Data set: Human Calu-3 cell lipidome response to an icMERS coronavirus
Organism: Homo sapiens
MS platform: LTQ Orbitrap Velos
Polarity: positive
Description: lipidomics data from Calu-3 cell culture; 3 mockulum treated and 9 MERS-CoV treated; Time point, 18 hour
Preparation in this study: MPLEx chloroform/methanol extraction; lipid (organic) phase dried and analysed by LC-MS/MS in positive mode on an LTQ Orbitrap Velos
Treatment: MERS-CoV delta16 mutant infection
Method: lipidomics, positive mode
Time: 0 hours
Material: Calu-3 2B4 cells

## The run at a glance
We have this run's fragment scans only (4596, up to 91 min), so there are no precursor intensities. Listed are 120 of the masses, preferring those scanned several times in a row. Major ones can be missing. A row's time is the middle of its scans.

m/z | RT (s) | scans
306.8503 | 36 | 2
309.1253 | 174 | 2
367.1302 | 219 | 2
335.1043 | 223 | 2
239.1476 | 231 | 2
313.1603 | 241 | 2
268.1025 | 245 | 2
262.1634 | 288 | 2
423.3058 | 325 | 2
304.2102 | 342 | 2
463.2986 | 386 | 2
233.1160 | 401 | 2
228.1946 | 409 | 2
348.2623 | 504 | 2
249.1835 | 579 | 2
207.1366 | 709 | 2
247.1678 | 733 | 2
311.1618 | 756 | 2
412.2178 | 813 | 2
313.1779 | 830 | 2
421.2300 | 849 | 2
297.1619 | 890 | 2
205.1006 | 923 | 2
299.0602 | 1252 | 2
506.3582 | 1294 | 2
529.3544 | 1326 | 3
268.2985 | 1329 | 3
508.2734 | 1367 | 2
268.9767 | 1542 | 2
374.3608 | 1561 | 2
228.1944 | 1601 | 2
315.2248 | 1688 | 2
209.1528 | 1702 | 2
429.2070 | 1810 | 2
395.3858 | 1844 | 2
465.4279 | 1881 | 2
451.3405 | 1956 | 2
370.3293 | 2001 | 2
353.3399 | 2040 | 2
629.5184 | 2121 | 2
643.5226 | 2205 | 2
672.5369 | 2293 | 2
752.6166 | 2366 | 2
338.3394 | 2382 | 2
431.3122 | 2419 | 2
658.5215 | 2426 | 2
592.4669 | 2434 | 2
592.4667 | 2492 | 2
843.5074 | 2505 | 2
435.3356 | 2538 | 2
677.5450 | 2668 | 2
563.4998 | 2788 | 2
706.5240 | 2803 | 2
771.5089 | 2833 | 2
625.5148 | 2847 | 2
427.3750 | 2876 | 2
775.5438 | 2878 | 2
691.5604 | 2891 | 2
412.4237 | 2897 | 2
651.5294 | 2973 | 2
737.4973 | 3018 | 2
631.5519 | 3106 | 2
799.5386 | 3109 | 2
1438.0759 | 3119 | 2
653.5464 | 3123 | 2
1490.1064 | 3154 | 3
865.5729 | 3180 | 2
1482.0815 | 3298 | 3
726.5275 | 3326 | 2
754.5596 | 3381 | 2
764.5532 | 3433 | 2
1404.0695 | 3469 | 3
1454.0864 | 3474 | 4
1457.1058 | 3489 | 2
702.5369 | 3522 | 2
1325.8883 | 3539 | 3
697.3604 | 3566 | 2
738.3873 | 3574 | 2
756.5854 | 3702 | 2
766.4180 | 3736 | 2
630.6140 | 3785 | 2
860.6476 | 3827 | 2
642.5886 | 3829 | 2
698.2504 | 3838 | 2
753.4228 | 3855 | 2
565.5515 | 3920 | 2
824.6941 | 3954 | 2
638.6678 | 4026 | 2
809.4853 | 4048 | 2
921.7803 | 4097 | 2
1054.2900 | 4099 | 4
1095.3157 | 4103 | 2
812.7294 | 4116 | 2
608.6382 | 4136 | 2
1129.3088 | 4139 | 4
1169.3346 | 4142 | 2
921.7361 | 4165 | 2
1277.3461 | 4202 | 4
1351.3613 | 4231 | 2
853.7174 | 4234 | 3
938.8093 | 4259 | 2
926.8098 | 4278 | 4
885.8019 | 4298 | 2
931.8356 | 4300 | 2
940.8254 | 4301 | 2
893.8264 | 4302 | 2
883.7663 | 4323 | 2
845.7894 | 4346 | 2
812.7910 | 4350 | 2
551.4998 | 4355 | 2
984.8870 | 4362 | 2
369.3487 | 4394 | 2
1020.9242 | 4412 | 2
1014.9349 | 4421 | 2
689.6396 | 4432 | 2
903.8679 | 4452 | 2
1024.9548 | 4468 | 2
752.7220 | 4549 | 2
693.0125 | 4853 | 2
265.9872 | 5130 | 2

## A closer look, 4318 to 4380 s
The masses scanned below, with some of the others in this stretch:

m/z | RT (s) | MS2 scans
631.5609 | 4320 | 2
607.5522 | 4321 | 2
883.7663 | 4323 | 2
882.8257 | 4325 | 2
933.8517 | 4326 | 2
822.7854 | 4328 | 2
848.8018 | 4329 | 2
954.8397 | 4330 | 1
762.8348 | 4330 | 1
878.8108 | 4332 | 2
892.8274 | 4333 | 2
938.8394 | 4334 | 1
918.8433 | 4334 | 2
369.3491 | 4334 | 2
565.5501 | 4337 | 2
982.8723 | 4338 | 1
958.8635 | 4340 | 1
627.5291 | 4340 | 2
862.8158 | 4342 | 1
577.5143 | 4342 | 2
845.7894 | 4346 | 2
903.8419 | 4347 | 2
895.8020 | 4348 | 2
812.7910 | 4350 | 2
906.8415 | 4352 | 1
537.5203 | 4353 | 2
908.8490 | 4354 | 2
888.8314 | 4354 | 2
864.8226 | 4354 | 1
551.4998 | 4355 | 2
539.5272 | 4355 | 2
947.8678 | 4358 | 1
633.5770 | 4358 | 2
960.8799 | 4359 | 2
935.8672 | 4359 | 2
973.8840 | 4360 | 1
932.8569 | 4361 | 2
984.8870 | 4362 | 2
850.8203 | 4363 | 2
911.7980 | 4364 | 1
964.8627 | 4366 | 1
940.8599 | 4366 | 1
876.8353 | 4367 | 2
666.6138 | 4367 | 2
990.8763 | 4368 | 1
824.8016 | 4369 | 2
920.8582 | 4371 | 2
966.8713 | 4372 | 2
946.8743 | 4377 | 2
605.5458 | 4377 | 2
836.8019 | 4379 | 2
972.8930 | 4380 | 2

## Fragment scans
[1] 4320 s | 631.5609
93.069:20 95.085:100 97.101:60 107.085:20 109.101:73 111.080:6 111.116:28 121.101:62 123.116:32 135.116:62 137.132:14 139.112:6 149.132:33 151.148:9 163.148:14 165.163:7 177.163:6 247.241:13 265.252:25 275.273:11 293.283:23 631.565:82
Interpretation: The ion is C41H75O4+. (p = 0.99).
Peak formulas, by exact mass:
- 93.069: C7H9+
- 95.085: C7H11+
- 97.101: C7H13+
- 107.085: C8H11+
- 109.101: C8H13+
- 111.080: C7H11O+
- 111.116: C8H15+
- 121.101: C9H13+
- 123.116: C9H15+
- 135.116: C10H15+
- 137.132: C10H17+
- 139.112: C9H15O+
- 149.132: C11H17+
- 151.148: C11H19+
- 163.148: C12H19+
- 165.163: C12H21+
- 177.163: C13H21+
- 247.241: C18H31+
- 265.252: C18H33O+
- 275.273: C20H35+
- 293.283: C20H37O+
- 631.565: C41H75O4+ precursor

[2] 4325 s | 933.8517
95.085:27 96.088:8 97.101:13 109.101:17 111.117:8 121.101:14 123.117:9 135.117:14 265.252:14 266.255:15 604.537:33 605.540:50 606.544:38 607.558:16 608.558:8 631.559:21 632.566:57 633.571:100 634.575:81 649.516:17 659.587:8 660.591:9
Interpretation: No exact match. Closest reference: TG 54:2 ([M+NH4]+ 904.8328), shifted by +29.0265 (+CH3N). Formula C58H109NO6, [M+NH4]+. The scaffold is a hypothesis.
Peak formulas, by exact mass:
- 95.085: C7H11+
- 97.101: C7H13+
- 109.101: C8H13+
- 111.117: C8H15+
- 121.101: C9H13+
- 123.117: C9H15+
- 135.117: C10H15+
- 265.252: C18H33O+
- 631.559: C36H75N2O6+

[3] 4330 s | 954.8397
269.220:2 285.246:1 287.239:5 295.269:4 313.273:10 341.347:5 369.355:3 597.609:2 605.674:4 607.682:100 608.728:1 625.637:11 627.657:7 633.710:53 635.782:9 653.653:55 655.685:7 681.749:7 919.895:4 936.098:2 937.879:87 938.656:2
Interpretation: Tentative composition C61H112NO6+. This scan alone may not settle the call.

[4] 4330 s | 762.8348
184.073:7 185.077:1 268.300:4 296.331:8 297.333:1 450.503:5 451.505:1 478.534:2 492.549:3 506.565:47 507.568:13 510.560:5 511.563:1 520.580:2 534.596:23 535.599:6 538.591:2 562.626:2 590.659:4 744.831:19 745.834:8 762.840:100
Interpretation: [M]+ of C52H108NO; a weak lead is hexadecyl-hydroxy-dioctadecylazanium, CCCCCCCCCCCCCCCCCC[N+](O)(CCCCCCCCCCCCCCCC)CCCCCCCCCCCCCCCCCC or something close to it. (p = 0.67).
Peak formulas, by exact mass:
- 268.300: C18H38N+
- 296.331: C20H42N+
- 450.503: C31H64N+
- 478.534: C33H68N+
- 492.549: C34H70N+
- 506.565: C35H72N+
- 510.560: C34H72NO+
- 534.596: C37H76N+
- 538.591: C36H76NO+
- 562.626: C39H80N+
- 590.659: C41H84N+ (loss of C11H24O)
- 744.831: C52H106N+ (loss of H2O)
- 762.840: C52H108NO+ precursor

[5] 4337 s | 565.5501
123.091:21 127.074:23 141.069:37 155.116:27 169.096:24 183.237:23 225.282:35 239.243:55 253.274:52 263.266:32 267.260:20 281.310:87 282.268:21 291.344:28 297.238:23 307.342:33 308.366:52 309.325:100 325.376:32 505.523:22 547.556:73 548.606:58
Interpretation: By mass alone: 141.069 C11H9+, 123.091 C7H11N2+.

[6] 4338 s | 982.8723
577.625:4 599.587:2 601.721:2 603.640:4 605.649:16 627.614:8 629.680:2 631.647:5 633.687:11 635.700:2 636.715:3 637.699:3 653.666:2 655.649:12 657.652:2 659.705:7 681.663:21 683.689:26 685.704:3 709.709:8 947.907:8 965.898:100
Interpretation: Tentative composition C63H116NO6+. Much of the strong signal is not assigned to this ion.

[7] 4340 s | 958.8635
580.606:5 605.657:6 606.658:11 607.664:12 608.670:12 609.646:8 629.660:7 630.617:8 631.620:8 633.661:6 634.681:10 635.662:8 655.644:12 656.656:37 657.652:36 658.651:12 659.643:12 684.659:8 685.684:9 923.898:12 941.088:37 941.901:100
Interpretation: Tentative composition C61H114NO6+. The selected precursor is its M+2 isotope peak.

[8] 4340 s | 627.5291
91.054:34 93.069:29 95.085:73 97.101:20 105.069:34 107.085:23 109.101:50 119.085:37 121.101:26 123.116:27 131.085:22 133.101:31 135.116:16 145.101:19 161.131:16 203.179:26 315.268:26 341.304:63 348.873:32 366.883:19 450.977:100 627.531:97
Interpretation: The ion is C41H71O4+. (p = 0.96).
Peak formulas, by exact mass:
- 91.054: C7H7+
- 93.069: C7H9+
- 95.085: C7H11+
- 97.101: C7H13+
- 105.069: C8H9+
- 107.085: C8H11+
- 109.101: C8H13+
- 119.085: C9H11+
- 121.101: C9H13+
- 123.116: C9H15+
- 131.085: C10H11+
- 133.101: C10H13+
- 135.116: C10H15+
- 145.101: C11H13+
- 161.131: C12H17+
- 203.179: C15H23+
- 315.268: C22H35O+
- 341.304: C21H41O3+
- 627.531: C41H71O4+ precursor

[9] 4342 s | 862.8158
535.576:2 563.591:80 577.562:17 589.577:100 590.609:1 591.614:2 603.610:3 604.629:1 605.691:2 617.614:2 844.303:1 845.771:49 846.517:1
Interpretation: Tentative composition C55H108NO5+. This scan alone may not settle the call. Much of the strong signal is not assigned to this ion.

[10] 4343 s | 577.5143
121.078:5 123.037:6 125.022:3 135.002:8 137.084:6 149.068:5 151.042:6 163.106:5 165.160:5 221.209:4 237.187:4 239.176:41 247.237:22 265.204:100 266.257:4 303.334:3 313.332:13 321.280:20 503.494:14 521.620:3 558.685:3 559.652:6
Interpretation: The ion is C37H69O4+. This scan alone may not settle the call.

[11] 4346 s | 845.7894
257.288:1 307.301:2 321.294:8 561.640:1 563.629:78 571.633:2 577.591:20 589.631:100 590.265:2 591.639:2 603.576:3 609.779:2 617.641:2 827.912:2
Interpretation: Tentative composition C55H105O5+. This scan alone may not settle the call.

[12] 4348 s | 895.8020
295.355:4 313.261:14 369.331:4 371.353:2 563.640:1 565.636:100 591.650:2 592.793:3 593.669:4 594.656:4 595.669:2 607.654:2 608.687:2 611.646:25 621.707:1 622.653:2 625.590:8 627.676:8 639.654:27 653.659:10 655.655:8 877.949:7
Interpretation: The ion is C59H107O5+. This scan alone may not settle the call. Much of the strong signal is not assigned to this ion.

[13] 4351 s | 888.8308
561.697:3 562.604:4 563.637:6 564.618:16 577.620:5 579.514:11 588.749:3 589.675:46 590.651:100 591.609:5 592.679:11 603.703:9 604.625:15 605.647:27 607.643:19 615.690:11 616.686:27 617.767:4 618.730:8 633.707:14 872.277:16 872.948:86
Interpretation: Tentative composition C57H110NO5+. This scan alone may not settle the call.

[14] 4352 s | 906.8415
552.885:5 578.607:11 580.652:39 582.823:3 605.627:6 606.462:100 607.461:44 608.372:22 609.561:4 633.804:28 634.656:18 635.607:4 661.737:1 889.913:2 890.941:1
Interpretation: Tentative composition C57H112NO6+. Much of the strong signal is not assigned to this ion.

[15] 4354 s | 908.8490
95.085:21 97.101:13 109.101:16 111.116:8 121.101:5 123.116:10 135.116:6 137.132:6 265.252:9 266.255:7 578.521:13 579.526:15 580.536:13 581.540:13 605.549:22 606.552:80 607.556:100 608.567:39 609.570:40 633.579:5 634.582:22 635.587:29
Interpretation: The ion is C57H112NO6+. The selected precursor is its M+2 isotope peak.

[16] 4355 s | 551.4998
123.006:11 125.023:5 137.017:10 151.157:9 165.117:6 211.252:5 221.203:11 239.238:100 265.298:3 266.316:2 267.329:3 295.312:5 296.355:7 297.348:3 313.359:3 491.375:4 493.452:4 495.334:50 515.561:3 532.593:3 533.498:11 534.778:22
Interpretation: Tentative composition C35H67O4+.

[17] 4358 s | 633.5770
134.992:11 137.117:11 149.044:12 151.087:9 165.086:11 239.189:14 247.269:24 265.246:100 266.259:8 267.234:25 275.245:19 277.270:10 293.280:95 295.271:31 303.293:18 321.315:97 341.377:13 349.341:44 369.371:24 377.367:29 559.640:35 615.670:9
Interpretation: Tentative composition C41H77O4+. This scan alone may not settle the call.

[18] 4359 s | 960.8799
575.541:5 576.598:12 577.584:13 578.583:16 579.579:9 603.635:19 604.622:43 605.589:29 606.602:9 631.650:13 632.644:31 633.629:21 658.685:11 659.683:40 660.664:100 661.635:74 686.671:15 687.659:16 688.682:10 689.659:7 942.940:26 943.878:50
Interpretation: The ion is C61H116NO6+. The selected precursor is its M+2 isotope peak.

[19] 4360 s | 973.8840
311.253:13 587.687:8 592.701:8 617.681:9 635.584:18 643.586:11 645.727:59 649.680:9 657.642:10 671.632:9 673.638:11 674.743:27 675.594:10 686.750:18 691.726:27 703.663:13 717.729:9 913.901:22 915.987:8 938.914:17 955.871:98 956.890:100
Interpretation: Tentative composition C61H117N2O6+. Another ion of the same compound would help confirm this.

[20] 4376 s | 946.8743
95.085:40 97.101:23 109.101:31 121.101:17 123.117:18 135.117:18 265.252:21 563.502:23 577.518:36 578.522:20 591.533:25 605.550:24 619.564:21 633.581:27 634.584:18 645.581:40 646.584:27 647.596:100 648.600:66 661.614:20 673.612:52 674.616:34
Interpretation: Lipid: TG 57:2 (C60H112O6, [M+NH4]+).
Peak formulas, by exact mass:
- 95.085: C7H11+
- 97.101: C7H13+
- 109.101: C8H13+
- 121.101: C9H13+
- 123.117: C9H15+
- 135.117: C10H15+
- 265.252: C18H33O+
- 563.502: C36H67O4+
- 577.518: C37H69O4+
- 591.533: C38H71O4+
- 605.550: C39H73O4+
- 619.564: C40H75O4+
- 633.581: C41H77O4+
- 645.581: C42H77O4+
- 647.596: C42H79O4+
- 661.614: C43H81O4+
- 673.612: C44H81O4+
- 674.616: C44H82O4+•

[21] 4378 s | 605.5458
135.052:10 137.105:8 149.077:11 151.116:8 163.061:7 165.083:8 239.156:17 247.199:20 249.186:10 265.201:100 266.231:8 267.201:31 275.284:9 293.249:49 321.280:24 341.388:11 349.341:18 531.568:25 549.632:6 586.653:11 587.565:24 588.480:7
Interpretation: The ion is C39H73O4+. This scan alone may not settle the call.

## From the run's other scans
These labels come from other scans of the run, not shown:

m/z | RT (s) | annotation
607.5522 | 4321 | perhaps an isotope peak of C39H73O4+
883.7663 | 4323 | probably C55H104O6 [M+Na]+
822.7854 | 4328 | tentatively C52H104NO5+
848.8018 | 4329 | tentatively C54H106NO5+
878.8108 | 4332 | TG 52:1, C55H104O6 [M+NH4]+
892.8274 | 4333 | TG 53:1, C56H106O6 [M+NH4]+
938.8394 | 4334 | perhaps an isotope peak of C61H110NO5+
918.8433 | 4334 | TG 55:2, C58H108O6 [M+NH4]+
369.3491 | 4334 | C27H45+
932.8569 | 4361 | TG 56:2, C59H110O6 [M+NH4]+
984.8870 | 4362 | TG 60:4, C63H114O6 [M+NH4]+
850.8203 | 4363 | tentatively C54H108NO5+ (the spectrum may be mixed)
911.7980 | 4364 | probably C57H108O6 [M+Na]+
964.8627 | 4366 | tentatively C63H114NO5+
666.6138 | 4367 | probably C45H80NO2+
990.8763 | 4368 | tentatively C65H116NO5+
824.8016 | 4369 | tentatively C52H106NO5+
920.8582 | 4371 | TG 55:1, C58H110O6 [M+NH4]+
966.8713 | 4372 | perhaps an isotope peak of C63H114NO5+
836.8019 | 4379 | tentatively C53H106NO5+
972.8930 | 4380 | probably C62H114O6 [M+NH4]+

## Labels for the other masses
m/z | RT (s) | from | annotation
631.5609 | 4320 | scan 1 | C41H75O4+
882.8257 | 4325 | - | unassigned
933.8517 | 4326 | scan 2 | probably C58H109NO6 [M+NH4]+
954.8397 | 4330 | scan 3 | tentatively C61H112NO6+
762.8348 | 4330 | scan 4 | tentatively hexadecyl-hydroxy-dioctadecylazanium or an isomer, C52H108NO [M]+, usually a lab contaminant
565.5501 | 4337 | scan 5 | unassigned
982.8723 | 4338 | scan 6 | tentatively C63H116NO6+ (the spectrum may be mixed)
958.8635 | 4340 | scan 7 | perhaps an isotope peak of C61H114NO6+
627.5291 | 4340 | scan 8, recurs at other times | C41H71O4+ (perhaps background, or a peak's tail)
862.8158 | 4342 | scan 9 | tentatively C55H108NO5+ (the spectrum may be mixed)
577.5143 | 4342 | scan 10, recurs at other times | probably C37H69O4+ (perhaps background, or a peak's tail)
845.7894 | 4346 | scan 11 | tentatively C55H105O5+
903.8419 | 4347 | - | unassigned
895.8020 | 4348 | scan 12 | probably C59H107O5+ (the spectrum may be mixed)
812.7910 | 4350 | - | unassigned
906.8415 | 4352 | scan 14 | tentatively C57H112NO6+ (the spectrum may be mixed)
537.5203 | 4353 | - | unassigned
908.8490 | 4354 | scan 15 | perhaps an isotope peak of C57H112NO6+
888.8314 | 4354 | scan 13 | tentatively C57H110NO5+
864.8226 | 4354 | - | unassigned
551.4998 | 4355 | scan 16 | tentatively C35H67O4+
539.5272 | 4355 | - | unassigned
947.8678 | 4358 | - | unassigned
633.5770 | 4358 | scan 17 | tentatively C41H77O4+
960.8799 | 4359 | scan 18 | perhaps an isotope peak of C61H116NO6+
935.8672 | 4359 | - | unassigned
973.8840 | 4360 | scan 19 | tentatively C61H117N2O6+
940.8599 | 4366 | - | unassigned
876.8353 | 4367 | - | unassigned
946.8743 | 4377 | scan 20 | TG 57:2, C60H112O6 [M+NH4]+
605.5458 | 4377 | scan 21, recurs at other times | probably C39H73O4+ (perhaps background, or a peak's tail)